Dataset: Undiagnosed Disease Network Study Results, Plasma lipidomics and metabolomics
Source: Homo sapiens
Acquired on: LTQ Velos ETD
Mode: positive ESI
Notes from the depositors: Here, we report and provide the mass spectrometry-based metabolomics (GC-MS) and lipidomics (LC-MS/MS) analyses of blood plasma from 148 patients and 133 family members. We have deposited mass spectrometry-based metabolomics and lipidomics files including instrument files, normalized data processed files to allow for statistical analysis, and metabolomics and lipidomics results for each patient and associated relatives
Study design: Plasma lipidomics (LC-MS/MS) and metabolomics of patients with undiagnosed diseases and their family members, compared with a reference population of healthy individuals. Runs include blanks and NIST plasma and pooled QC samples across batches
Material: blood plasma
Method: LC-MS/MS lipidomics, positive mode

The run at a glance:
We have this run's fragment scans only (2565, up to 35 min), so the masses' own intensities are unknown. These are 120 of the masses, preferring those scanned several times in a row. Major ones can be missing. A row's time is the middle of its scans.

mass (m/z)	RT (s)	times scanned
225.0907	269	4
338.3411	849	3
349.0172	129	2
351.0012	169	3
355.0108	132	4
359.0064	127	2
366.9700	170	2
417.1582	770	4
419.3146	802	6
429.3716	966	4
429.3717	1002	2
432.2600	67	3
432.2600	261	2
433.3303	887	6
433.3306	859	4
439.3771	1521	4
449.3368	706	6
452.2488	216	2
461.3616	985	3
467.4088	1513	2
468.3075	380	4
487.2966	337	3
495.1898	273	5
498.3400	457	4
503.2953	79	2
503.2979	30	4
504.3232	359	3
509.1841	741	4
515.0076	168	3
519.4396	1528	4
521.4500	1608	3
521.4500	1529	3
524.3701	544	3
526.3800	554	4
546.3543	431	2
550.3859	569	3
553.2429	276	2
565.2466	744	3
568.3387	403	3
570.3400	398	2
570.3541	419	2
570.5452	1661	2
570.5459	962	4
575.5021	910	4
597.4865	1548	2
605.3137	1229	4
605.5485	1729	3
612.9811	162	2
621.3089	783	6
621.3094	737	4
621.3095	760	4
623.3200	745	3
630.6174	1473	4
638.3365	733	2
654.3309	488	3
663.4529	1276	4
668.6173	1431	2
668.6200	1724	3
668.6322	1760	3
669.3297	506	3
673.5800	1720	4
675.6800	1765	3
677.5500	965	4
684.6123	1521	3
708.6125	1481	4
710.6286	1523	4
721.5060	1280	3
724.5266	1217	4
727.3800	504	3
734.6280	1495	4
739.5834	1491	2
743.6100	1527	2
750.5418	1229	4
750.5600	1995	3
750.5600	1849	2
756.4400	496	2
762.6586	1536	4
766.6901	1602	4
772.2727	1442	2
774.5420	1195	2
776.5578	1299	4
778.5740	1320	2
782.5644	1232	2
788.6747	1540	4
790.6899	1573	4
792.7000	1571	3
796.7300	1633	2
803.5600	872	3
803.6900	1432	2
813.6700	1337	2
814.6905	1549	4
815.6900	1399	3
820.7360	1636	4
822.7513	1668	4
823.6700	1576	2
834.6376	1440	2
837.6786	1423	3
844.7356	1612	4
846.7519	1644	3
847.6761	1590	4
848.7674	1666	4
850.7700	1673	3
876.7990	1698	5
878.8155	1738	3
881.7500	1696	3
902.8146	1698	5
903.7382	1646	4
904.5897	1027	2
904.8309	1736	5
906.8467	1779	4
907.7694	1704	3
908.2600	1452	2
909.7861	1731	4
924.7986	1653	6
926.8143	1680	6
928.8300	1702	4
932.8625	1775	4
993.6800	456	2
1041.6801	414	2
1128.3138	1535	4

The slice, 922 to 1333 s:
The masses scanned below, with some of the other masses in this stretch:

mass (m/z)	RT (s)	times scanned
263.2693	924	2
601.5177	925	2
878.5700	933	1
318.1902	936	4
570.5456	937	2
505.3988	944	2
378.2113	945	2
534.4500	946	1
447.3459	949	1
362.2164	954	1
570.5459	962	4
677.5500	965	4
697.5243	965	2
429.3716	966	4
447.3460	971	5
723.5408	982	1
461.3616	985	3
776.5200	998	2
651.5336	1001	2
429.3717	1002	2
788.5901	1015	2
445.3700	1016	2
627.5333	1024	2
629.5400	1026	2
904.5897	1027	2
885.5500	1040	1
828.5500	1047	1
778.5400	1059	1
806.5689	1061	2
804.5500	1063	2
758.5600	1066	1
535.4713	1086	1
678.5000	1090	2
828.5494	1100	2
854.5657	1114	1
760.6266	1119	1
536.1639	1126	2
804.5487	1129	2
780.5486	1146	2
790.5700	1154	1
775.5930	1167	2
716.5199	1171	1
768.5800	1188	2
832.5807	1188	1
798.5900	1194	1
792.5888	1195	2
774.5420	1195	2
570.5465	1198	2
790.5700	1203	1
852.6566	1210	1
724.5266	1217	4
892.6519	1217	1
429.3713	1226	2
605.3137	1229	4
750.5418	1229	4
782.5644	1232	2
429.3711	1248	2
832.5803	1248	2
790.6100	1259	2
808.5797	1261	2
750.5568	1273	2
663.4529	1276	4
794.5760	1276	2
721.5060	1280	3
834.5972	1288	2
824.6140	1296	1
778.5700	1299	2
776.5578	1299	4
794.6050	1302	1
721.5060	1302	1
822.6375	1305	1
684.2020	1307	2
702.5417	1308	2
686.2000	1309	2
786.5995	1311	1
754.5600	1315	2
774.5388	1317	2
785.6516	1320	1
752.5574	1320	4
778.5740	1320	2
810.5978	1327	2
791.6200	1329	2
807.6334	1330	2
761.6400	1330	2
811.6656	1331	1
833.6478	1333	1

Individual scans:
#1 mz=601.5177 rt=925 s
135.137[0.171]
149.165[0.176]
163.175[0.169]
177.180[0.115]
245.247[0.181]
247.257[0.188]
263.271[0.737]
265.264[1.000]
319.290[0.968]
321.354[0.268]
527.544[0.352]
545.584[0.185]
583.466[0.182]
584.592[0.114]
Ion formula probably C39H69O4+. A better scan would help confirm this.

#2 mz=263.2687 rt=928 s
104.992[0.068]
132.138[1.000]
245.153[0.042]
Ion formula probably C14H35N2O2+. Estimated probability 0.74.
Peaks:
m/z 132.138 C7H18NO+ (C7H17NO lost)

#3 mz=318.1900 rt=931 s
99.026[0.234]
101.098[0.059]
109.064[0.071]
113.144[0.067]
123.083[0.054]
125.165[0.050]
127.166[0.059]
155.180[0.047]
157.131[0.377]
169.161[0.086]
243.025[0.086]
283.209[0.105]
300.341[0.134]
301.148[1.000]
Ion formula C15H28NO6+; adduct and structure open. A better scan would help confirm this. Some main peaks are unassigned, so the spectrum may be mixed.

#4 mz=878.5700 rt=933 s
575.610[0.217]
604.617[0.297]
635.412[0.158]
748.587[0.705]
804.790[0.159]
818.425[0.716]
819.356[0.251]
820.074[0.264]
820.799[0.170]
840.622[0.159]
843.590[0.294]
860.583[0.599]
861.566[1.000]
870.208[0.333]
Ion formula probably C45H85NO13P+. Another ion of the same compound would help confirm this.

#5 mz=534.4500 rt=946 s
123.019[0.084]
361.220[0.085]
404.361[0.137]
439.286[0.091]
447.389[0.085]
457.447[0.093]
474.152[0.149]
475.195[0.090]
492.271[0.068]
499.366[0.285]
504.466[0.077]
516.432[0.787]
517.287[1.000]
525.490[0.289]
Ion formula probably C33H60NO4+.

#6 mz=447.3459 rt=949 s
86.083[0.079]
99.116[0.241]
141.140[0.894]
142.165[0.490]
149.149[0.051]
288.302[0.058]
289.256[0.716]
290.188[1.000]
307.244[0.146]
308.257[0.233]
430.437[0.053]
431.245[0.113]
Ion formula probably C28H47O4+. Some main peaks are unassigned, so the spectrum may be mixed.

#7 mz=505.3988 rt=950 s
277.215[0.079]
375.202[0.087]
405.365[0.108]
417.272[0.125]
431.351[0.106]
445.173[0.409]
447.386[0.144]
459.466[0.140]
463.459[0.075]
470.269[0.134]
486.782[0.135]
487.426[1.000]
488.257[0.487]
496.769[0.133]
Ion formula probably C30H53N2O4+. A better scan would help confirm this.

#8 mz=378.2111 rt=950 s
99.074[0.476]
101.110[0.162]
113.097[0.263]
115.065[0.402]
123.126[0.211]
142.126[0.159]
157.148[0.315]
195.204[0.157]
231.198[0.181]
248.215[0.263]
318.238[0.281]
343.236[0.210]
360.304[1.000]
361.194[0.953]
No confident formula. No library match.

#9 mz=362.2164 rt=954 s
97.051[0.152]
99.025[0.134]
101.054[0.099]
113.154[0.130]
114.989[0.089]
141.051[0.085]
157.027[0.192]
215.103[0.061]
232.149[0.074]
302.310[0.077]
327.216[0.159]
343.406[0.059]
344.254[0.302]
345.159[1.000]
Ion formula C17H32NO7+; adduct and structure open. A better scan would help confirm this.

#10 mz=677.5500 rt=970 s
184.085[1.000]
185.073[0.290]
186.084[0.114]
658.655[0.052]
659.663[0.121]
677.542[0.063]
Ion formula probably C37H76N2O6P+. The selected precursor is its M+2 isotope peak. Estimated probability 0.52.

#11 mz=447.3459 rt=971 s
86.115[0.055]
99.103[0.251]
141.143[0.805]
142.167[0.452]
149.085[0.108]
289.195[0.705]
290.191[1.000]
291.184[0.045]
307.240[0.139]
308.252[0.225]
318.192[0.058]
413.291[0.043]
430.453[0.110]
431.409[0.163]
Ion formula probably C28H47O4+. A better scan would help confirm this. Some main peaks are unassigned, so the spectrum may be mixed.

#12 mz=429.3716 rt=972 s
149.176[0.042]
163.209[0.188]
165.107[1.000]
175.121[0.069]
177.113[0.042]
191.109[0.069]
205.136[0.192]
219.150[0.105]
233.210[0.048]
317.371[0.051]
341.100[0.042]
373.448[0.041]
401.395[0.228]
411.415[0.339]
Ion formula C29H49O2+; adduct and structure open. A better scan would help confirm this. Some main peaks are unassigned, so the spectrum may be mixed.

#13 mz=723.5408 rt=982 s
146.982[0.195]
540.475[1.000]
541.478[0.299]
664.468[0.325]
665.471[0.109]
C39H77N2NaO6P+; most likely C39H77N2O6P as [M+Na]+. No structure assigned. Estimated probability 0.99. Likely class: Sphingolipids.
Peaks:
m/z 146.982 C2H5NaO4P+
m/z 664.468 C36H68NNaO6P+ (C3H9N lost)

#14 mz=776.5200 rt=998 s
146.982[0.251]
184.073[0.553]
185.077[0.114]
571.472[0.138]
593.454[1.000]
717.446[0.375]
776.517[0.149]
Tentatively the lipid PC 34:4 (C42H76NO8P, [M+Na]+). Estimated probability 0.53.
Peaks:
m/z 146.982 C2H5NaO4P+
m/z 571.472 C37H63O4+
m/z 717.446 C39H67NaO8P+ (C3H9N lost)
m/z 776.517 C42H76NNaO8P+ precursor

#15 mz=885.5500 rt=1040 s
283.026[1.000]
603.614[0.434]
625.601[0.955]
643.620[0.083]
Ion formula probably C46H86KO11S+. Another ion of the same compound would help confirm this.

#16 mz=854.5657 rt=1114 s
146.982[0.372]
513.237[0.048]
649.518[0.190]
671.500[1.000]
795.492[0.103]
C48H82NNaO8P+; most likely C48H82NO8P as [M+Na]+. No structure assigned. Estimated probability 0.91. Likely class: Glycerophospholipids.
Peaks:
m/z 146.982 C2H5NaO4P+
m/z 513.237 C27H39NaO6P+
m/z 795.492 C45H73NaO8P+ (C3H9N lost)

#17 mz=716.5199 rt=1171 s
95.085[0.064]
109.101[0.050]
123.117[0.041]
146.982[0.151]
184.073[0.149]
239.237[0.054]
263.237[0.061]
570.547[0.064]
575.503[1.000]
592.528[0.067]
Ion formula C39H75NO8P+; adduct and structure open. Estimated probability 1.00. Likely class: Glycerophospholipids.
Peaks:
m/z 95.085 C7H11+
m/z 109.101 C8H13+
m/z 123.117 C9H15+
m/z 184.073 C5H15NO4P+
m/z 239.237 C16H31O+
m/z 263.237 C18H31O+
m/z 570.547 C35H72NO4+ (C4H3O4P lost)
m/z 575.503 C37H67O4+ (C2H8NO4P lost)
m/z 592.528 C37H70NO4+ (C2H5O4P lost)

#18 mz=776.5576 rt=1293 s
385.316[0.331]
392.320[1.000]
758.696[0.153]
Ion formula C45H79NO7P+; adduct and structure open. Estimated probability 0.95. Likely class: Glycerophospholipids. A better scan would help confirm this.

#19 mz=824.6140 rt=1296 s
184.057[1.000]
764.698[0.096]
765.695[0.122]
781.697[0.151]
Ion formula probably C47H87NO8P+.

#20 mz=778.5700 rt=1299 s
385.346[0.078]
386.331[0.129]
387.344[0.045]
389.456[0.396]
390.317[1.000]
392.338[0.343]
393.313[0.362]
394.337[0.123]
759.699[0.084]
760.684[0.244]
Ion formula C45H81NO7P+; adduct and structure open. A better scan would help confirm this.

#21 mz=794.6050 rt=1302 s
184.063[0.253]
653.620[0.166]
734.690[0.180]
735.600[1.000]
Ion formula probably C46H85NO7P+. A better scan would help confirm this.

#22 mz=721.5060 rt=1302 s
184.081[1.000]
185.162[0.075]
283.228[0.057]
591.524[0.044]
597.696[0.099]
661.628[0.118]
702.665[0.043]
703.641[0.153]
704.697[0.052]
Ion formula probably C38H73O12+. A better scan would help confirm this.

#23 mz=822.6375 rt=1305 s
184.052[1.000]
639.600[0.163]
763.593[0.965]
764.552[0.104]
Probably PC O-40:5, C48H88NO7P, as [M+H]+. A better scan would help confirm this. Estimated probability 0.73.

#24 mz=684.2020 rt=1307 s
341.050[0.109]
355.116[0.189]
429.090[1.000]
Reads as siloxane background ion. A better scan would help confirm this. Estimated probability 0.93.

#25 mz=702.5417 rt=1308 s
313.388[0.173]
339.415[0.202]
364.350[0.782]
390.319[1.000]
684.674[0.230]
Ion formula probably C39H77NO7P+. A better scan would help confirm this. Some main peaks are unassigned, so the spectrum may be mixed.

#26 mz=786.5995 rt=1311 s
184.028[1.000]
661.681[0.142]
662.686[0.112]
Ion formula probably C44H85NO8P+. Estimated probability 0.74. Likely class: Glycerophospholipids.
Peaks:
m/z 184.028 C8H9O3P+•

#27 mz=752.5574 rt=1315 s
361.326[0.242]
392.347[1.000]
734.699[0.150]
Ion formula C43H79NO7P+; adduct and structure open. A better scan would help confirm this.

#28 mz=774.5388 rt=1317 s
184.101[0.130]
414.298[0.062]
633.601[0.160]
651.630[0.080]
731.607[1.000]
Ion formula probably C45H77NO7P+. A better scan would help confirm this. Some main peaks are unassigned, so the spectrum may be mixed.

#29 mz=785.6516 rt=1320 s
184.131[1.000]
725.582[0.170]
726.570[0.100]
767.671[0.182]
Ion formula probably C45H90N2O6P+. Some main peaks are unassigned, so the spectrum may be mixed.

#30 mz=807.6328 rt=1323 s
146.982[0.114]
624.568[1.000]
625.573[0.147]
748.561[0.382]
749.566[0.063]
Tentatively the lipid SM 40:2;O2 (C45H89N2O6P, [M+Na]+). Estimated probability 0.50.
Peaks:
m/z 146.982 C2H5NaO4P+
m/z 748.561 C42H80NNaO6P+ (C3H9N lost)

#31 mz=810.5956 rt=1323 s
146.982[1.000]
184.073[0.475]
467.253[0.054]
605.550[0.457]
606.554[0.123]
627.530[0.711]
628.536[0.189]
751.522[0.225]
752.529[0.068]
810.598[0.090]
Ion formula C44H86NNaO8P+; adduct and structure open. A better scan would help confirm this. Estimated probability 0.92.
Peaks:
m/z 146.982 C2H5NaO4P+
m/z 467.253 C23H41NaO6P+
m/z 605.550 C39H73O4+
m/z 627.530 C39H72NaO4+ (C5H14NO4P lost)
m/z 751.522 C41H77NaO8P+ (C3H9N lost)
m/z 810.598 C44H86NNaO8P+ precursor

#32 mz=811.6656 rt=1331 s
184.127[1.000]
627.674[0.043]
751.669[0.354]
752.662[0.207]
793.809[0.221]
Ion formula probably C47H92N2O6P+. A better scan would help confirm this. Some main peaks are unassigned, so the spectrum may be mixed.

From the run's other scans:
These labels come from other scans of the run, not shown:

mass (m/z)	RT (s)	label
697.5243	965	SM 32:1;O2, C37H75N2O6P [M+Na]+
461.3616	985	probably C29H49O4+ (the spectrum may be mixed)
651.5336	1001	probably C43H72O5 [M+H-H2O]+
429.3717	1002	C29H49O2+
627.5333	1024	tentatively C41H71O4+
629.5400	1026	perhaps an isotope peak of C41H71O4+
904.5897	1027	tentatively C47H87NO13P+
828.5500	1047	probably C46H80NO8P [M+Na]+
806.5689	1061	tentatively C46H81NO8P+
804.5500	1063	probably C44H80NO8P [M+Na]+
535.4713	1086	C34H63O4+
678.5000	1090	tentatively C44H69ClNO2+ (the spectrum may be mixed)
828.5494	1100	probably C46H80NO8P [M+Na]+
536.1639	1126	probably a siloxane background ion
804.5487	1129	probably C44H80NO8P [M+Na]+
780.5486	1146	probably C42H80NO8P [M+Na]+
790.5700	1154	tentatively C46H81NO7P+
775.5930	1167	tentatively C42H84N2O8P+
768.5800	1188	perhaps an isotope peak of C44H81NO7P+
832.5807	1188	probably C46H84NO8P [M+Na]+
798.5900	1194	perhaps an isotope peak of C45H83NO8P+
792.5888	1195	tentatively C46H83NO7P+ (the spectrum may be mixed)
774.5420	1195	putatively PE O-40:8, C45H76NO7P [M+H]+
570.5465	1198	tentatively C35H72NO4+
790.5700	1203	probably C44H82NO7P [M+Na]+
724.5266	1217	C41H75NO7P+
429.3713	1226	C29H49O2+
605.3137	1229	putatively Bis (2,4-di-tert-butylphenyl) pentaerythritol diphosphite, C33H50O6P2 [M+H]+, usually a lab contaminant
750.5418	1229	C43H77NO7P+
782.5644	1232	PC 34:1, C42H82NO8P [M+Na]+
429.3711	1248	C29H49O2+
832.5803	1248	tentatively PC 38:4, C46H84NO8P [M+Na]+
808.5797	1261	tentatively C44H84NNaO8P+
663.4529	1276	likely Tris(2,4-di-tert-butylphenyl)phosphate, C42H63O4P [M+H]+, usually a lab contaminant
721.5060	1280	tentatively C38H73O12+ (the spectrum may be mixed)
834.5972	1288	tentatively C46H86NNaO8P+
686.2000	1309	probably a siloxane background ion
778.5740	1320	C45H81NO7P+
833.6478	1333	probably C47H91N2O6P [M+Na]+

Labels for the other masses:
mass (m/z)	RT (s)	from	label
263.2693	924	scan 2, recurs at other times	tentatively C14H35N2O2+ (perhaps background, or a peak's tail)
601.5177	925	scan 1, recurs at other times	tentatively C39H69O4+ (perhaps background, or a peak's tail)
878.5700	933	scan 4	tentatively C45H85NO13P+
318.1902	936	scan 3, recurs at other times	probably C15H28NO6+ (the spectrum may be mixed) (perhaps background, or a peak's tail)
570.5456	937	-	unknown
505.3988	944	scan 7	tentatively C30H53N2O4+
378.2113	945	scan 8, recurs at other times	unknown (perhaps background, or a peak's tail)
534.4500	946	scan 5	tentatively C33H60NO4+
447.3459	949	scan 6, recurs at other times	tentatively C28H47O4+ (the spectrum may be mixed) (perhaps background, or a peak's tail)
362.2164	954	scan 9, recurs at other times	probably C17H32NO7+ (perhaps background, or a peak's tail)
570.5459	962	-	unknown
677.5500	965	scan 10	perhaps an isotope peak of C37H76N2O6P+
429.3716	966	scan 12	probably C29H49O2+ (the spectrum may be mixed)
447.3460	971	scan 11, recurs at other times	tentatively C28H47O4+ (the spectrum may be mixed) (perhaps background, or a peak's tail)
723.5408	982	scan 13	probably C39H77N2O6P [M+Na]+
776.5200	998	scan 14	tentatively PC 34:4, C42H76NO8P [M+Na]+
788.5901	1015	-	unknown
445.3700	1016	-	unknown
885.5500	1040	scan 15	tentatively C46H86KO11S+
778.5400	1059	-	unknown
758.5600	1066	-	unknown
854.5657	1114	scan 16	probably C48H82NO8P [M+Na]+
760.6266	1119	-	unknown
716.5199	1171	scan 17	C39H75NO8P+
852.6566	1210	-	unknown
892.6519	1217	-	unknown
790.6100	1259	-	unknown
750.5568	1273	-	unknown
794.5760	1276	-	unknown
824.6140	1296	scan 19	tentatively C47H87NO8P+
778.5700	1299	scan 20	probably C45H81NO7P+
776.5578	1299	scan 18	probably C45H79NO7P+
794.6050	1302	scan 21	tentatively C46H85NO7P+
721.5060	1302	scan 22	tentatively C38H73O12+
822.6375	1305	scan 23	likely PC O-40:5, C48H88NO7P [M+H]+
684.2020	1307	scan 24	probably a siloxane background ion
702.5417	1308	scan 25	tentatively C39H77NO7P+ (the spectrum may be mixed)
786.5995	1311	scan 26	tentatively C44H85NO8P+
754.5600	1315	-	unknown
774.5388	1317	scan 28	tentatively C45H77NO7P+ (the spectrum may be mixed)
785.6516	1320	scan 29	tentatively C45H90N2O6P+ (the spectrum may be mixed)
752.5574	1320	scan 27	probably C43H79NO7P+
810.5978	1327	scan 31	probably C44H86NNaO8P+
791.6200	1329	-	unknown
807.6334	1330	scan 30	tentatively SM 40:2;O2, C45H89N2O6P [M+Na]+
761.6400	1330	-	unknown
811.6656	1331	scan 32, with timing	probably [M+H]+ of the molecule that gives 833.6478 (C47H91N2O6P)

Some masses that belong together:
- At 1333 s, 2 masses probably come from one molecule, C47H91N2O6P: 833.6478 [M+Na]+ and 811.6656 [M+H]+.